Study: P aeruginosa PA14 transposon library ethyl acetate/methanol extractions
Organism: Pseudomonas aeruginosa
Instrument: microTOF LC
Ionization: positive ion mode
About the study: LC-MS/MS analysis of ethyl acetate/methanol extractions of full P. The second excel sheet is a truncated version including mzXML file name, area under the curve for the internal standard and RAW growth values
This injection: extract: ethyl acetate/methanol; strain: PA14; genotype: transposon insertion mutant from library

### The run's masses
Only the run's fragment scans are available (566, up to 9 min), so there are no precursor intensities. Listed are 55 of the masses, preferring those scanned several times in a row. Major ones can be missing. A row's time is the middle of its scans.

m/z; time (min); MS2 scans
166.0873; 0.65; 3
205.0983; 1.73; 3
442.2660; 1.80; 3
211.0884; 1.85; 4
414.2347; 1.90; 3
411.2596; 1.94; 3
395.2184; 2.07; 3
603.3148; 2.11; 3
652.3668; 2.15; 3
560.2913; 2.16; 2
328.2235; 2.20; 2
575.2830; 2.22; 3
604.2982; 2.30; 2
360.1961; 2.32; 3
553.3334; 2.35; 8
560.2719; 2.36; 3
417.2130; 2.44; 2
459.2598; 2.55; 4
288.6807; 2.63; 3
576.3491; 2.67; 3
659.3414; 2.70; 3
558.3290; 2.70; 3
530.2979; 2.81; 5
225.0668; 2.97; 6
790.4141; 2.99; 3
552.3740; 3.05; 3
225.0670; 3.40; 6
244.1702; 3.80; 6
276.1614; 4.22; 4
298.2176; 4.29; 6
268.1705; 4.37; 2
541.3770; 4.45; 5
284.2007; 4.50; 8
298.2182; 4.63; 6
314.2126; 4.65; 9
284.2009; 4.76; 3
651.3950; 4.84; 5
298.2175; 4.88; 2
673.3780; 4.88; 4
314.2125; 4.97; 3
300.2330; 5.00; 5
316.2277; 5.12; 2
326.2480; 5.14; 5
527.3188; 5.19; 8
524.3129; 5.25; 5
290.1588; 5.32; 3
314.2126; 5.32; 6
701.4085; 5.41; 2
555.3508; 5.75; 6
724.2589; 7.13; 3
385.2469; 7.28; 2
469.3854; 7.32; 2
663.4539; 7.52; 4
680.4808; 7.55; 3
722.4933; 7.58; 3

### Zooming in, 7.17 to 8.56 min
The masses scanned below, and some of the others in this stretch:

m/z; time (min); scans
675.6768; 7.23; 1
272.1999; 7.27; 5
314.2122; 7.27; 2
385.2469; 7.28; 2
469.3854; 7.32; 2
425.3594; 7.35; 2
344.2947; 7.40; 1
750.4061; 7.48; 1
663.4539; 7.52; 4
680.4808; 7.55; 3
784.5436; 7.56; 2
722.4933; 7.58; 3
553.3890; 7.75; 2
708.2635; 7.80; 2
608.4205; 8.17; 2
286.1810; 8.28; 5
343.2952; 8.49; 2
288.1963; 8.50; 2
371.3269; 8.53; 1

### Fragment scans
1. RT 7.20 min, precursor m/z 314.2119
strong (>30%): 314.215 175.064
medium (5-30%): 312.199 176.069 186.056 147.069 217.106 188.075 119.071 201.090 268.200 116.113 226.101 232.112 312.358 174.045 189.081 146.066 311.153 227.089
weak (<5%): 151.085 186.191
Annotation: Best ion formula, uncertain: C20H28NO2+.
Structure candidates for C20H27NO2 [M+H]+, most likely first:
1-hydroxy-2-[(Z)-undec-4-enyl]quinolin-4-one, CCCCCCC=CCCCc1cc(=O)c2ccccc2n1O: 0.13
something else: 0.87
Peaks:
314.215 C20H28NO2+ precursor
201.090 C13H13O2+
186.056 C11H8NO2+

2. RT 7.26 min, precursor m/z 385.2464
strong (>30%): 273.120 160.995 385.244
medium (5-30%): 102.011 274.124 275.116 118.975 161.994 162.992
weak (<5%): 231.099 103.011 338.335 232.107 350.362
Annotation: C19H37N4S2+; most likely C19H36N4S2 as [M+H]+. No structure assigned.
Structure candidates for C19H36N4S2 [M+H]+, most likely first:
4,6-bis(octylsulfanyl)-1,3,5-triazin-2-amine, CCCCCCCCSc1nc(N)nc(SCCCCCCCC)n1: 0.23
6-(dioctylamino)-1H-1,3,5-triazine-2,4-dithione, CCCCCCCCN(CCCCCCCC)c1nc(=S)[nH]c(=S)[nH]1: 0.09
CCCCC(CC)CSc1nc(N)nc(SCC(CC)CCCC)n1 (in silico): 0.07
6-[bis(2-ethylhexyl)amino]-1H-1,3,5-triazine-2,4-dithione, CCCCC(CC)CN(CC(CC)CCCC)c1nc(=S)[nH]c(=S)[nH]1: 0.03
something else: 0.58
Peaks:
385.244 C19H37N4S2+ precursor
273.120 C11H21N4S2+

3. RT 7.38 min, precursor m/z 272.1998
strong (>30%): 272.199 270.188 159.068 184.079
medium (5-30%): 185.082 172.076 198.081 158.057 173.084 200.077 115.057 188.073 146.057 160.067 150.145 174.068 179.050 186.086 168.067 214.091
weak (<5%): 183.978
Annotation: Best ion formula, uncertain: C18H26NO+. This scan alone may not settle the call.

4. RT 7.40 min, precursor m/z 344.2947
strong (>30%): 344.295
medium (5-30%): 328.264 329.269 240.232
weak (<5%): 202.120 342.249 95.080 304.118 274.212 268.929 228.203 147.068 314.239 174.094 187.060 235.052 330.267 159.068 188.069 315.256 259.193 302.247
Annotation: Best ion formula, uncertain: C23H38NO+. This scan alone may not settle the call.
Peaks:
344.295 C23H38NO+ precursor
328.264 C22H34NO+ loss of CH4
302.247 C20H32NO+ loss of C3H6
240.232 C15H30NO+

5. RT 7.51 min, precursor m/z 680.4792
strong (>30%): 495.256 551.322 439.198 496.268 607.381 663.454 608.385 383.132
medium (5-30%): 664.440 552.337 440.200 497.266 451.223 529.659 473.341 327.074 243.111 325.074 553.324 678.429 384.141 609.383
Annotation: Best ion formula, uncertain: C42H67NO4P+. This scan alone may not settle the call.
Peaks:
663.454 C42H64O4P+ loss of NH3
608.385 C37H55NO4P+ loss of C5H12
551.322 C34H48O4P+
439.198 C26H32O4P+
327.074 C18H16O4P+

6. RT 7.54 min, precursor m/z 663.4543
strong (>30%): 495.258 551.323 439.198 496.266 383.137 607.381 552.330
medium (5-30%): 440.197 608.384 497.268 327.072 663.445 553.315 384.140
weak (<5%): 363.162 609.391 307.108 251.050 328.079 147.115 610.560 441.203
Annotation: Likely Tris(2,4-di-tert-butylphenyl)phosphate, CC(C)(C)c1ccc(OP(=O)(Oc2ccc(C(C)(C)C)cc2C(C)(C)C)Oc2ccc(C(C)(C)C)cc2C(C)(C)C)c(C(C)(C)C)c1 (C42H63O4P, [M+H]+). Some main peaks are unassigned, so the spectrum may be mixed.

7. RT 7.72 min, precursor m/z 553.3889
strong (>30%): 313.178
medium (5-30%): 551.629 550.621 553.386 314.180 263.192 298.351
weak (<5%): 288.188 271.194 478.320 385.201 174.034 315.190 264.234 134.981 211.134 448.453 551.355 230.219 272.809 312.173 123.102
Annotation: Best ion formula, uncertain: C30H58NaO5S+.
Structure candidates for C30H58O5S [M+Na]+, most likely first:
Didodecyl 3,3'-sulphinylbispropionate, CCCCCCCCCCCCOC(=O)CC[S+]([O-])CCC(=O)OCCCCCCCCCCCC: 0.37
something else: 0.63
Peaks:
553.386 C30H58NaO5S+ precursor
313.178 C15H30NaO3S+

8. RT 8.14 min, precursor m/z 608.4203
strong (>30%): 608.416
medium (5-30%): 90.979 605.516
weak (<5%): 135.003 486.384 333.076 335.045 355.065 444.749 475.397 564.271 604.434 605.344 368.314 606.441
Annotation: Best ion formula, uncertain: C36H60NNaO3P+. Another ion of the same compound would help confirm this.

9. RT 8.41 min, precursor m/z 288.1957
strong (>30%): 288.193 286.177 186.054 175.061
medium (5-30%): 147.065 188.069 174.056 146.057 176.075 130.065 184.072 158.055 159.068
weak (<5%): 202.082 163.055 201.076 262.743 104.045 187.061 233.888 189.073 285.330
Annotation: The ion is C18H26NO2+.

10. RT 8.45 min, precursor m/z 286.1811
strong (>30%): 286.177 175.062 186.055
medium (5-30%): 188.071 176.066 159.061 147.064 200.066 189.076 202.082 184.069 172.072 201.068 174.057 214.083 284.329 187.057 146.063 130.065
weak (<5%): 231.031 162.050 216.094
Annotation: C18H24NO2+; most likely C18H23NO2 as [M+H]+. No structure assigned.

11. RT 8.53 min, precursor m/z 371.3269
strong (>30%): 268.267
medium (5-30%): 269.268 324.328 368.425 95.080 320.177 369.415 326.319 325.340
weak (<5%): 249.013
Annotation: Best ion formula, uncertain: C21H43N2O3+.
Peaks:
268.267 C17H34NO+

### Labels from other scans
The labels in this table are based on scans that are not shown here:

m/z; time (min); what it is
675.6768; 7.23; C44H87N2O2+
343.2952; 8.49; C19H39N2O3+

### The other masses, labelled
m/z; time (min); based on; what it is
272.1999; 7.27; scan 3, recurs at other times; tentatively C18H26NO+ (perhaps background, or a peak's tail)
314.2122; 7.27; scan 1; tentatively C20H28NO2+
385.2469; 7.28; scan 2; probably C19H36N4S2 [M+H]+
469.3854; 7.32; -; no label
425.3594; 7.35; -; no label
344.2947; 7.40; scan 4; tentatively C23H38NO+
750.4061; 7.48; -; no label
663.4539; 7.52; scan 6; likely Tris(2,4-di-tert-butylphenyl)phosphate, C42H63O4P [M+H]+ (the spectrum may be mixed), usually a lab contaminant
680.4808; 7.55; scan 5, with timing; probably [M+NH4]+ of the molecule that gives 663.4539 (likely Tris(2,4-di-tert-butylphenyl)phosphate), usually a lab contaminant
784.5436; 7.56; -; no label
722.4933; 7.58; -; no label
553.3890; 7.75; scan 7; tentatively C30H58NaO5S+
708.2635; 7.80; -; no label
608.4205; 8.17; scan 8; tentatively C36H60NNaO3P+
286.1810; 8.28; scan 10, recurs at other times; probably C18H23NO2 [M+H]+ (perhaps background, or a peak's tail)
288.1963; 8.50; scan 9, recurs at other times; probably C18H26NO2+ (perhaps background, or a peak's tail)
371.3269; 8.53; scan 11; tentatively C21H43N2O3+

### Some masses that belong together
- At 7.52 min, 2 masses probably come from one molecule, likely Tris(2,4-di-tert-butylphenyl)phosphate (C42H63O4P), usually a lab contaminant: 663.4539 [M+H]+ and 680.4808 [M+NH4]+.